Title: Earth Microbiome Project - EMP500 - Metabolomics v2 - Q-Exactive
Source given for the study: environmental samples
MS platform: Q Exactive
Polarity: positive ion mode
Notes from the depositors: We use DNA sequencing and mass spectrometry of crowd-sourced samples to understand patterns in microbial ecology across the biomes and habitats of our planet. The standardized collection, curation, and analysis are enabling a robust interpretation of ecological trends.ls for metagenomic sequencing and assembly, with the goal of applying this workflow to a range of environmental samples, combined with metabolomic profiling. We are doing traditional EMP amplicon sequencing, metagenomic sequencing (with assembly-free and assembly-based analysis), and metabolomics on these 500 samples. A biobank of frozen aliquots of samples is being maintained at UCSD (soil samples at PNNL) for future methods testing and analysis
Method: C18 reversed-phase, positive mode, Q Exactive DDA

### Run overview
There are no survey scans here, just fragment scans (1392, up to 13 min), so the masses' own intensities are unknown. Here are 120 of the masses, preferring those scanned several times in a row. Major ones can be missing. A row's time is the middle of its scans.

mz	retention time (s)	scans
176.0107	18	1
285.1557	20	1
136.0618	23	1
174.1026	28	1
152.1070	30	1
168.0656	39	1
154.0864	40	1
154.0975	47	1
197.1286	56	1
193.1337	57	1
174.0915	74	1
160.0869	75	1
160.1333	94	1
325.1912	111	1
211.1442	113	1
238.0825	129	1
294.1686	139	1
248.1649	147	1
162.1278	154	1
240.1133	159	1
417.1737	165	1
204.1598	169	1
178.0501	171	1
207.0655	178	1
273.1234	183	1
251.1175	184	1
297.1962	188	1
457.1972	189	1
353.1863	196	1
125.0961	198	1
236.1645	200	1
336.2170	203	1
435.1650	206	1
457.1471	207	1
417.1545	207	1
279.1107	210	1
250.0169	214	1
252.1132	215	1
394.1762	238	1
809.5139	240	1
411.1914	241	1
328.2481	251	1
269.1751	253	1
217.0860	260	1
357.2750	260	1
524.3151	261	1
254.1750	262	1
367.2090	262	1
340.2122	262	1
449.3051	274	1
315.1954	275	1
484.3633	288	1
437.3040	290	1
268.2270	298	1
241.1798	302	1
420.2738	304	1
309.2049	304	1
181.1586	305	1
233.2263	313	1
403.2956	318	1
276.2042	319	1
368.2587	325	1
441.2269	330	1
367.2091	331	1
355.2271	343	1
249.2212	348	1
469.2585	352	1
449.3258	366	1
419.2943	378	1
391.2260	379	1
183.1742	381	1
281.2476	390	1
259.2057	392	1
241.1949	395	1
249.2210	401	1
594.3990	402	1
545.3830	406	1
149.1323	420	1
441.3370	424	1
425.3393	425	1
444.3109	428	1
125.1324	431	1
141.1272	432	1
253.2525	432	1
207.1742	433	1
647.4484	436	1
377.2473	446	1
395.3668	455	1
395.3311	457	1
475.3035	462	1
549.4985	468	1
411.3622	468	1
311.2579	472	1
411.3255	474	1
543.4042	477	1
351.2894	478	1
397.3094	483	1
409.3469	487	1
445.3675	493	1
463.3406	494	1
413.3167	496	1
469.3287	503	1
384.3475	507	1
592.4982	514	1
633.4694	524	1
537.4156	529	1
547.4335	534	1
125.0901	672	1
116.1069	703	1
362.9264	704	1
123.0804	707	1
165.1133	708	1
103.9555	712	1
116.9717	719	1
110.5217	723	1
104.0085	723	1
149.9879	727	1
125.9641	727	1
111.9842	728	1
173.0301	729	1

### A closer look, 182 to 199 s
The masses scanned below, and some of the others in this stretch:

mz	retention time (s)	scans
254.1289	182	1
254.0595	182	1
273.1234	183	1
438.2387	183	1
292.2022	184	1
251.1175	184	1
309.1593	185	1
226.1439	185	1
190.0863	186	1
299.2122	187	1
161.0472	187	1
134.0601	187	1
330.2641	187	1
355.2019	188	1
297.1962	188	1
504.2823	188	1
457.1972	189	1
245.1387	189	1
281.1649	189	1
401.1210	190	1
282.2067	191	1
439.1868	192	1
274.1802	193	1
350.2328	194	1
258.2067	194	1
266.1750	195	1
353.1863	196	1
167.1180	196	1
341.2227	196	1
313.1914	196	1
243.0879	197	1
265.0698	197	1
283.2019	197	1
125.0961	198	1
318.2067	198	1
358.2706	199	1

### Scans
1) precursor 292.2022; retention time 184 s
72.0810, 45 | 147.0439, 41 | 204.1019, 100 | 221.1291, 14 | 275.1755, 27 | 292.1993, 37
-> The ion is C16H26N3O2+. (p = 1.00).
Peak formulas, by exact mass:
72.0810 = C4H10N+
147.0439 = C9H7O2+
204.1019 = C12H14NO2+
221.1291 = C12H17N2O2+
275.1755 = C16H23N2O2+
292.1993 = precursor

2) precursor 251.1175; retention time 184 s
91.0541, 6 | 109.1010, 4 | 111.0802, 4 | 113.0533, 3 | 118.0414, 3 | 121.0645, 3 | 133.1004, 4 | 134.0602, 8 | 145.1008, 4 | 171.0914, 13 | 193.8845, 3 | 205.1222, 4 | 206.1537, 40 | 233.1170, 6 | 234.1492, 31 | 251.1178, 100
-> Small ions: 171.0914 C11H11N2+, 145.1008 C11H13+, 121.0645 C8H9O+, 111.0802 C7H11O+, 109.1010 C8H13+, 91.0541 C7H7+.

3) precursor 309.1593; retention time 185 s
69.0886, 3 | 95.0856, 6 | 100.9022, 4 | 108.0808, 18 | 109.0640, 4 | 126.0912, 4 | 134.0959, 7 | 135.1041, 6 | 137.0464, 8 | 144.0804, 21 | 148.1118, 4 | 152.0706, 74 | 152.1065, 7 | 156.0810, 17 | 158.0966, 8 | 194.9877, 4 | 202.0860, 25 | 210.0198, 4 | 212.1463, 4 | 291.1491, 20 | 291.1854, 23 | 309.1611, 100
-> C19H21N2O2+; most likely C19H20N2O2 as [M+H]+. No structure assigned. (p = 0.74). Class: Macroline alkaloids.
Peak formulas, by exact mass:
95.0856 = C7H11+
108.0808 = C7H10N+
109.0640 = C7H9O+
126.0912 = C7H12NO+
134.0959 = C9H12N+
137.0464 = C7H7NO2+•
144.0804 = C10H10N+
148.1118 = C10H14N+
152.0706 = C8H10NO2+
152.1065 = C9H14NO+
156.0810 = C11H10N+
158.0966 = C11H12N+
202.0860 = C12H12NO2+
291.1491 = C19H19N2O+
309.1611 = precursor
Candidates, with the chance of each:
0.17 CC=C1CN2C3CC1C(C(=O)O)C2Cc1c3[nH]c2ccccc12 as [M+H]+ (in silico)
0.05 CC1C(C=O)C2CC3c4[nH]c5ccccc5c4CC(C2C=O)N31 as [M+H]+
0.05 CC=C1C[N+]23CCc4c([nH]c5ccccc45)C2CC1C3C(=O)O as [M+H]+
0.73 none of these

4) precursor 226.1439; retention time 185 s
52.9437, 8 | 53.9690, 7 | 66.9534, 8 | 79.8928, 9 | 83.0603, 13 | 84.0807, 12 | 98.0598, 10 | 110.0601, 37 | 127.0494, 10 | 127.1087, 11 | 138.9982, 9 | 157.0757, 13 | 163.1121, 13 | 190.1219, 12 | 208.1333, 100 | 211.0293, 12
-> Ion formula probably C12H20NO3+. (p = 0.83).
Peak formulas, by exact mass:
84.0807 = C5H10N+
98.0598 = C5H8NO+
110.0601 = C6H8NO+
163.1121 = C11H15O+
190.1219 = C12H16NO+
208.1333 = C12H18NO2+

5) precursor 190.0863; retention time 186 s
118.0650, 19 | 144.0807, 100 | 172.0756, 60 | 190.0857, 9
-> Tentatively 2-hydroxy-1-(1H-indol-3-yl)propan-1-one, CC(O)C(=O)c1c[nH]c2ccccc12 (C11H11NO2, [M+H]+). (p = 0.51).
Peak formulas, by exact mass:
118.0650 = C8H8N+
144.0807 = C10H10N+
172.0756 = C11H10NO+
190.0857 = precursor
Candidates for C11H11NO2 [M+H]+, with the chance of each:
0.51 2-hydroxy-1-(1H-indol-3-yl)propan-1-one, CC(O)C(=O)c1c[nH]c2ccccc12
0.49 none of these

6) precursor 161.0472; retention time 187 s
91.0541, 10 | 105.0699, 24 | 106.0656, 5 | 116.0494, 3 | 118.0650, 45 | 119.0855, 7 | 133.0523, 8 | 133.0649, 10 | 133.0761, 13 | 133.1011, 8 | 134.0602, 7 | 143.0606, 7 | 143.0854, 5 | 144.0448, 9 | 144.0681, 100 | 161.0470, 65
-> Small ions: 91.0541 C7H7+.

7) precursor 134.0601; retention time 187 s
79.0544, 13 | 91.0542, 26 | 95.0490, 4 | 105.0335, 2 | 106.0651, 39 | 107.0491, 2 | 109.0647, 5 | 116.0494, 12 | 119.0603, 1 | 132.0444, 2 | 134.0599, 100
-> The ion is C8H8NO+. (p = 1.00). Class: Benzene and substituted derivatives.
Peak formulas, by exact mass:
79.0544 = C6H7+
91.0542 = C7H7+
95.0490 = C6H7O+
105.0335 = C7H5O+
106.0651 = C7H8N+
107.0491 = C7H7O+
116.0494 = C8H6N+
134.0599 = precursor

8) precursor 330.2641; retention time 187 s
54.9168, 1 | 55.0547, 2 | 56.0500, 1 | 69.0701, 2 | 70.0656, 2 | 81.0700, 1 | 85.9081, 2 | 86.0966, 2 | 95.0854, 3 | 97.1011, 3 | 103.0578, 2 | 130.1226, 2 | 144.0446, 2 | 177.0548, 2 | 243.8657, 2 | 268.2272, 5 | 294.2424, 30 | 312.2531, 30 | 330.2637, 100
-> C18H36NO4+; most likely C18H35NO4 as [M+H]+. No structure assigned. (p = 0.81).
Peak formulas, by exact mass:
55.0547 = C4H7+
56.0500 = C3H6N+
69.0701 = C5H9+
70.0656 = C4H8N+
81.0700 = C6H9+
86.0966 = C5H12N+
95.0854 = C7H11+
97.1011 = C7H13+
130.1226 = C7H16NO+
268.2272 = C16H30NO2+
294.2424 = C18H32NO2+
312.2531 = C18H34NO3+
330.2637 = precursor

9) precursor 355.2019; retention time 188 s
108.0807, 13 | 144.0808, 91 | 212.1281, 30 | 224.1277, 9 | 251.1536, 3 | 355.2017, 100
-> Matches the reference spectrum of Yohimbine. Formula C21H26N2O3, ion [M+H]+, structure COC(=O)C1C(O)CCC2CN3CCc4c([nH]c5ccccc45)C3CC21. Isomers are not excluded. Compound class: Alkaloids and derivatives > Yohimbine alkaloids.
Peak formulas, by exact mass:
144.0808 = C10H10N+
212.1281 = C11H18NO3+
224.1277 = C12H18NO3+
355.2017 = precursor

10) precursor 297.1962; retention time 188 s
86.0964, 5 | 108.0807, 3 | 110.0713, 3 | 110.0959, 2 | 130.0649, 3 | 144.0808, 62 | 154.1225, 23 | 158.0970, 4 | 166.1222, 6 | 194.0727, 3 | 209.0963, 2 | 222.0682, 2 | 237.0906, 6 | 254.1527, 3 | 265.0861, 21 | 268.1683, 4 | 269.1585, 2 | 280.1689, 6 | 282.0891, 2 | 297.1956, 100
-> C19H25N2O+; most likely C19H24N2O as [M+H]+. No structure assigned. (p = 0.92).
Peak formulas, by exact mass:
86.0964 = C5H12N+
108.0807 = C7H10N+
130.0649 = C9H8N+
144.0808 = C10H10N+
154.1225 = C9H16NO+
158.0970 = C11H12N+
166.1222 = C10H16NO+
280.1689 = C19H22NO+
297.1956 = precursor
Candidates for C19H24N2O [M+H]+, with the chance of each:
0.18 Antirhine, C=CC(CO)C1CCN2CCc3c([nH]c4ccccc34)C2C1
0.08 Epiyohimbol, OC1CCC2CN3CCc4c([nH]c5ccccc45)C3CC2C1
0.08 Corynantheol, C=CC1CN2CCc3c([nH]c4ccccc34)C2CC1CCO
0.66 none of these

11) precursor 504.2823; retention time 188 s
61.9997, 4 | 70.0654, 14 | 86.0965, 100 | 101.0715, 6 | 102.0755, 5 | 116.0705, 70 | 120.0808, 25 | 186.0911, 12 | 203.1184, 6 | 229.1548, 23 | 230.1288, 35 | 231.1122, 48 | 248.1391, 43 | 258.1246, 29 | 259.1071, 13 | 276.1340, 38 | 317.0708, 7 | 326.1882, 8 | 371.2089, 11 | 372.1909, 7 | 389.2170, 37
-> C25H38N5O6+; most likely C25H37N5O6 as [M+H]+. No structure assigned. (p = 0.90).
Peak formulas, by exact mass:
70.0654 = C4H8N+
86.0965 = C5H12N+
101.0715 = C4H9N2O+
116.0705 = C5H10NO2+
120.0808 = C8H10N+
186.0911 = C12H12NO+
203.1184 = C12H15N2O+
229.1548 = C11H21N2O3+
230.1288 = C13H16N3O+
231.1122 = C13H15N2O2+
248.1391 = C13H18N3O2+
259.1071 = C14H15N2O3+
276.1340 = C14H18N3O3+
371.2089 = C22H29NO4+•
372.1909 = C20H26N3O4+
389.2170 = C20H29N4O4+
Candidates for C25H37N5O6 [M+H]+, with the chance of each:
0.06 CC(C)CC(NC(=O)C(Cc1ccccc1)NC(=O)C(N)CCC(N)=O)C(=O)N1CCCC1C(=O)O (in silico)
0.04 CCC(C)C(NC(=O)C(Cc1ccccc1)NC(=O)C(N)CCC(N)=O)C(=O)N1CCCC1C(=O)O (in silico)
0.90 none of these

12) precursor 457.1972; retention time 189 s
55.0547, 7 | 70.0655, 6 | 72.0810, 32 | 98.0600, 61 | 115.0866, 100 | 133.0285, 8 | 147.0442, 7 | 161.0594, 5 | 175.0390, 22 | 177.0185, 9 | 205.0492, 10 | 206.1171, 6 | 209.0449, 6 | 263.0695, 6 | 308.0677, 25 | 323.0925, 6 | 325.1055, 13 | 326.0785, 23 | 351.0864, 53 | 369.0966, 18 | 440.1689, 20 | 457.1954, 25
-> C24H29N2O7+; most likely C24H28N2O7 as [M+H]+. No structure assigned. This scan alone may not settle the call. (p = 0.86).
Peak formulas, by exact mass:
55.0547 = C4H7+
70.0655 = C4H8N+
72.0810 = C4H10N+
98.0600 = C5H8NO+
115.0866 = C5H11N2O+
133.0285 = C8H5O2+
147.0442 = C9H7O2+
161.0594 = C10H9O2+
175.0390 = C10H7O3+
177.0185 = C9H5O4+
205.0492 = C11H9O4+
206.1171 = C12H16NO2+
209.0449 = C10H9O5+
263.0695 = C17H11O3+
308.0677 = C18H12O5+•
326.0785 = C18H14O6+•
369.0966 = C20H17O7+
440.1689 = C24H26NO7+
457.1954 = precursor

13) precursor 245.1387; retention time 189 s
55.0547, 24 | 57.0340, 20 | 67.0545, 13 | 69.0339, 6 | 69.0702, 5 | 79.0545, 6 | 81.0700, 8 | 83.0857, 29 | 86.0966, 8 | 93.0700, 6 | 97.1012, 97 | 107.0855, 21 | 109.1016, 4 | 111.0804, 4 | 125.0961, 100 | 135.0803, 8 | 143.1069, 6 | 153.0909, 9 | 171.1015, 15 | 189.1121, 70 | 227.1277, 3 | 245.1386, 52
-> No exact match. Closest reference: Diethyl 2-methyl-3-oxosuccinate, CCOC(=O)C(=O)C(C)C(=O)OCC ([M+H]+ 203.0914), shifted by +42.0470 (+C3H6). (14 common, 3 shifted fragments) Ion C12H21O5+, neutral C12H20O5. The link is tentative.
Peak formulas, by exact mass:
55.0547 = C4H7+
57.0340 = C3H5O+
67.0545 = C5H7+
69.0339 = C4H5O+
69.0702 = C5H9+
79.0545 = C6H7+
81.0700 = C6H9+
83.0857 = C6H11+
93.0700 = C7H9+
97.1012 = C7H13+
107.0855 = C8H11+
109.1016 = C8H13+
111.0804 = C7H11O+
125.0961 = C8H13O+
135.0803 = C9H11O+
153.0909 = C9H13O2+
171.1015 = C9H15O3+
189.1121 = C9H17O4+
245.1386 = precursor

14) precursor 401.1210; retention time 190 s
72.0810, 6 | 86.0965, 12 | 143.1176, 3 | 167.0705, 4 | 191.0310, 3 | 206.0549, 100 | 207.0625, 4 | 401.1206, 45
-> Small ions: 86.0965 C5H12N+, 72.0810 C4H10N+.

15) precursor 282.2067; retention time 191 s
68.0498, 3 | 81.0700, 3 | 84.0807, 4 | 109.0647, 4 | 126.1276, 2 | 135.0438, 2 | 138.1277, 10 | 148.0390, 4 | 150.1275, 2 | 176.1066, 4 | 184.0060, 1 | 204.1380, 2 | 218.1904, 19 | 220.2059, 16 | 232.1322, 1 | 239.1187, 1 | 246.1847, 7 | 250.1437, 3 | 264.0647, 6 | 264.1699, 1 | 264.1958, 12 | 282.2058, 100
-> Ion formula probably C16H28NO3+. (p = 0.83).
Peak formulas, by exact mass:
68.0498 = C4H6N+
81.0700 = C6H9+
84.0807 = C5H10N+
109.0647 = C7H9O+
126.1276 = C8H16N+
135.0438 = C8H7O2+
138.1277 = C9H16N+
150.1275 = C10H16N+
204.1380 = C13H18NO+
218.1904 = C15H24N+
220.2059 = C15H26N+
246.1847 = C16H24NO+
264.1958 = C16H26NO2+
282.2058 = precursor

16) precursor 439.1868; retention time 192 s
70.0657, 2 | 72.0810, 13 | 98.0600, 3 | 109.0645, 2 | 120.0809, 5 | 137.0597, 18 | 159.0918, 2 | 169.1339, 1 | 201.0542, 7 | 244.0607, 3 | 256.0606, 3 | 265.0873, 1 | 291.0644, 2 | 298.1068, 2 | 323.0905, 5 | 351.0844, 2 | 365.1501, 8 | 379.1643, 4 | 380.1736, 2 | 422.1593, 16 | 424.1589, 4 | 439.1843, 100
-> C24H27N2O6+; most likely C24H26N2O6 as [M+H]+. No structure assigned. This scan alone may not settle the call. (p = 0.80).
Peak formulas, by exact mass:
70.0657 = C4H8N+
72.0810 = C4H10N+
98.0600 = C5H8NO+
109.0645 = C7H9O+
120.0809 = C8H10N+
137.0597 = C8H9O2+
159.0918 = C10H11N2+
169.1339 = C9H17N2O+
201.0542 = C12H9O3+
244.0607 = C13H10NO4+
256.0606 = C14H10NO4+
291.0644 = C18H11O4+
298.1068 = C17H16NO4+
323.0905 = C19H15O5+
365.1501 = C21H21N2O4+
379.1643 = C22H23N2O4+
380.1736 = C22H24N2O4+•
422.1593 = C24H24NO6+
439.1843 = precursor

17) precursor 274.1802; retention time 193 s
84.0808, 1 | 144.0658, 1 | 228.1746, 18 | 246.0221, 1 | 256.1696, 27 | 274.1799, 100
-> C17H24NO2+; most likely C17H23NO2 as [M+H]+. No structure assigned. (p = 0.78).
Peak formulas, by exact mass:
228.1746 = C16H22N+
256.1696 = C17H22NO+
274.1799 = precursor
Candidates for C17H23NO2 [M+H]+, with the chance of each:
0.12 CCC1C2CCCCn3ccc(c32)C2C(C)C(=O)OC12
0.88 none of these

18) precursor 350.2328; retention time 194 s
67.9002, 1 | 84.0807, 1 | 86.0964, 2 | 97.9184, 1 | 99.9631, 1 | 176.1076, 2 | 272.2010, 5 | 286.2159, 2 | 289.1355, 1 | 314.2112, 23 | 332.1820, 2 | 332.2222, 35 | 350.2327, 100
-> C20H32NO4+; most likely C20H31NO4 as [M+H]+. No structure assigned. (p = 0.90).
Peak formulas, by exact mass:
86.0964 = C5H12N+
176.1076 = C11H14NO+
272.2010 = C18H26NO+
286.2159 = C19H28NO+
314.2112 = C20H28NO2+
332.2222 = C20H30NO3+
350.2327 = precursor
Candidates for C20H31NO4 [M+H]+, with the chance of each:
0.10 CC12CC3(CCC4C(C)(C(=O)O)CCCC4(C)C3CC1O)CC(=O)N2
0.90 none of these

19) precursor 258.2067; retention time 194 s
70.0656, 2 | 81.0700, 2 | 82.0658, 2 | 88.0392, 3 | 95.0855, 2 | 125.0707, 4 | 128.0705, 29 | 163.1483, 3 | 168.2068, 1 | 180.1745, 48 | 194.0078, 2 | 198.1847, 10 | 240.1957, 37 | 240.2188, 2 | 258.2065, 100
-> C14H28NO3+; most likely C14H27NO3 as [M+H]+. No structure assigned. (p = 0.94). Class: Carboxylic acids and derivatives.
Peak formulas, by exact mass:
70.0656 = C4H8N+
88.0392 = C3H6NO2+
95.0855 = C7H11+
128.0705 = C6H10NO2+
163.1483 = C12H19+
180.1745 = C12H22N+
198.1847 = C12H24NO+
240.1957 = C14H26NO2+
258.2065 = precursor

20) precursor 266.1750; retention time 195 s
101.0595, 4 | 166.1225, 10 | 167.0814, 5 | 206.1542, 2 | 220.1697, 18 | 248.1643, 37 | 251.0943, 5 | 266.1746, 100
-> The ion is C15H24NO3+. (p = 0.99).
Peak formulas, by exact mass:
101.0595 = C5H9O2+
166.1225 = C10H16NO+
206.1542 = C13H20NO+
220.1697 = C14H22NO+
248.1643 = C15H22NO2+
266.1746 = precursor

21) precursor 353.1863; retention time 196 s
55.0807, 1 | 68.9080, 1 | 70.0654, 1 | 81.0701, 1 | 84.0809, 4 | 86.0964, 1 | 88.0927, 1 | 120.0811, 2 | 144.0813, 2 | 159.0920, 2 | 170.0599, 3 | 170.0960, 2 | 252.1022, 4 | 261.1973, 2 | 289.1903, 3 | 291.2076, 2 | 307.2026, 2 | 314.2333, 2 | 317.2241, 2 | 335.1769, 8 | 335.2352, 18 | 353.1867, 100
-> Ion formula probably C21H25N2O3+.

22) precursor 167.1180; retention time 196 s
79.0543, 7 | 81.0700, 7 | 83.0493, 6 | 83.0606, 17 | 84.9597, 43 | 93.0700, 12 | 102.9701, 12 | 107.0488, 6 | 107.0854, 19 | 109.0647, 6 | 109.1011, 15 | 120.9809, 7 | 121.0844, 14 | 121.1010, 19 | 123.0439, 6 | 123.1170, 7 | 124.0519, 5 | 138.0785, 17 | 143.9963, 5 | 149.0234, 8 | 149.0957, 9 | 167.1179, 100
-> C9H15N2O+; most likely C9H14N2O as [M+H]+. No structure assigned.

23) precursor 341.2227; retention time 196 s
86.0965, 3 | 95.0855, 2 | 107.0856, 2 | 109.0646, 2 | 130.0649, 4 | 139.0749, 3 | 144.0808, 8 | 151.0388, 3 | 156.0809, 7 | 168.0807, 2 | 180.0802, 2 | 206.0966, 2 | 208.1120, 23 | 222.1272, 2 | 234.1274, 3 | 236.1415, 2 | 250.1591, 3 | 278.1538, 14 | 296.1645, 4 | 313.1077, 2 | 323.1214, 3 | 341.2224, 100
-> Tentative formulas, best first: C21H29N2O2+, score 0.40. Precursor loses C2H7N to 296.1645, C3H9NO2 to 250.1591. Small ions: 156.0809 C11H10N+, 144.0808 C10H10N+, 130.0649 C9H8N+, 109.0646 C7H9O+, 107.0856 C8H11+, 95.0855 C7H11+, 86.0965 C5H12N+. Commonly read as 130.0649 (indole methylene), though other structures fit.

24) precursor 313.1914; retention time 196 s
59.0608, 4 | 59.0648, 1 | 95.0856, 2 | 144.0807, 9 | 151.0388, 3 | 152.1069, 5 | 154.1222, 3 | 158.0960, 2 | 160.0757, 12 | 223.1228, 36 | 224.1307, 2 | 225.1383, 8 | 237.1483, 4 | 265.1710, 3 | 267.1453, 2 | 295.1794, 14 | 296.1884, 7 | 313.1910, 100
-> The ion is C19H25N2O2+. (p = 0.97).
Peak formulas, by exact mass:
59.0608 = C2H7N2+
95.0856 = C7H11+
144.0807 = C10H10N+
152.1069 = C9H14NO+
154.1222 = C9H16NO+
158.0960 = C11H12N+
160.0757 = C10H10NO+
223.1228 = C15H15N2+
225.1383 = C15H17N2+
295.1794 = C19H23N2O+
296.1884 = C19H24N2O+•
313.1910 = precursor

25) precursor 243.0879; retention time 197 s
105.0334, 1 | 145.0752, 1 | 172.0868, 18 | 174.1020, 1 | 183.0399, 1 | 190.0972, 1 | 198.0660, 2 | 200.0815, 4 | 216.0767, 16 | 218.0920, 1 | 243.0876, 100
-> C12H10N4O2, seen as [M+H]+. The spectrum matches lumichrome, Cc1cc2nc3nc(O)nc(O)c3nc2cc1C (MSI level 2). Class: Pteridines and derivatives.
Peak formulas, by exact mass:
172.0868 = C10H10N3+
198.0660 = C11H8N3O+
200.0815 = C11H10N3O+
216.0767 = C11H10N3O2+
243.0876 = precursor

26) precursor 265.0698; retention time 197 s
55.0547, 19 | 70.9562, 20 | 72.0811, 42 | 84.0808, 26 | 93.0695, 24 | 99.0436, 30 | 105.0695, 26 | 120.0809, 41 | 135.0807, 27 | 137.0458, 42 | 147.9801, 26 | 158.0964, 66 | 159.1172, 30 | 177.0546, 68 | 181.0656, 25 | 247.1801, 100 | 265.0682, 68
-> Comes out with scan 25, and the two masses fit one molecule, C12H10N4O2, as [M+H]+ there and [M+Na]+ here. So this ion is probably C12H10N4NaO2+.

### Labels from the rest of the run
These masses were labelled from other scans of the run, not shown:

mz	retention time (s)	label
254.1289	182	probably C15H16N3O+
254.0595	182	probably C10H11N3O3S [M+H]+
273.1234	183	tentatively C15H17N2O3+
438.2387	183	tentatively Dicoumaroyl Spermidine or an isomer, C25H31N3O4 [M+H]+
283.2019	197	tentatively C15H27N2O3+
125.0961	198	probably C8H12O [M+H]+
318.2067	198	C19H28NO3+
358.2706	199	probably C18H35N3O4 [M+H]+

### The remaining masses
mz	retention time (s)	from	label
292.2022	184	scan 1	C16H26N3O2+
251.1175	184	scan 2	not assigned
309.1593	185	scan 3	probably C19H20N2O2 [M+H]+
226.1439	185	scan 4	tentatively C12H20NO3+
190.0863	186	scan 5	tentatively 2-hydroxy-1-(1H-indol-3-yl)propan-1-one, C11H11NO2 [M+H]+
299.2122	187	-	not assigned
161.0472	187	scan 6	not assigned
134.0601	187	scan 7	C8H8NO+
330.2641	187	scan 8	probably C18H35NO4 [M+H]+
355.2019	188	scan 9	putatively Yohimbine, C21H26N2O3 [M+H]+
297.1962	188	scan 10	probably C19H24N2O [M+H]+
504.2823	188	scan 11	probably C25H37N5O6 [M+H]+
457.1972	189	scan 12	probably C24H28N2O7 [M+H]+
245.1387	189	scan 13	probably C12H20O5 [M+H]+
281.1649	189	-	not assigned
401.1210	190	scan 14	not assigned
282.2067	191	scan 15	tentatively C16H28NO3+
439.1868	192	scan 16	probably C24H26N2O6 [M+H]+
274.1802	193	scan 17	probably C17H23NO2 [M+H]+
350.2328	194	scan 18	probably C20H31NO4 [M+H]+
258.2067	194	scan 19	probably C14H27NO3 [M+H]+
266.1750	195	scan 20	C15H24NO3+
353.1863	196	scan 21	tentatively C21H25N2O3+
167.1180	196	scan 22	probably C9H14N2O [M+H]+
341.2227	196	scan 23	not assigned
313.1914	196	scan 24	C19H25N2O2+
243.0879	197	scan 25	putatively lumichrome, C12H10N4O2 [M+H]+
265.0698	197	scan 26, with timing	probably [M+Na]+ of the molecule that gives 243.0879 (putatively lumichrome)

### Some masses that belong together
- At 197 s, 2 masses probably come from one molecule, putatively lumichrome (C12H10N4O2): 243.0879 [M+H]+ and 265.0698 [M+Na]+.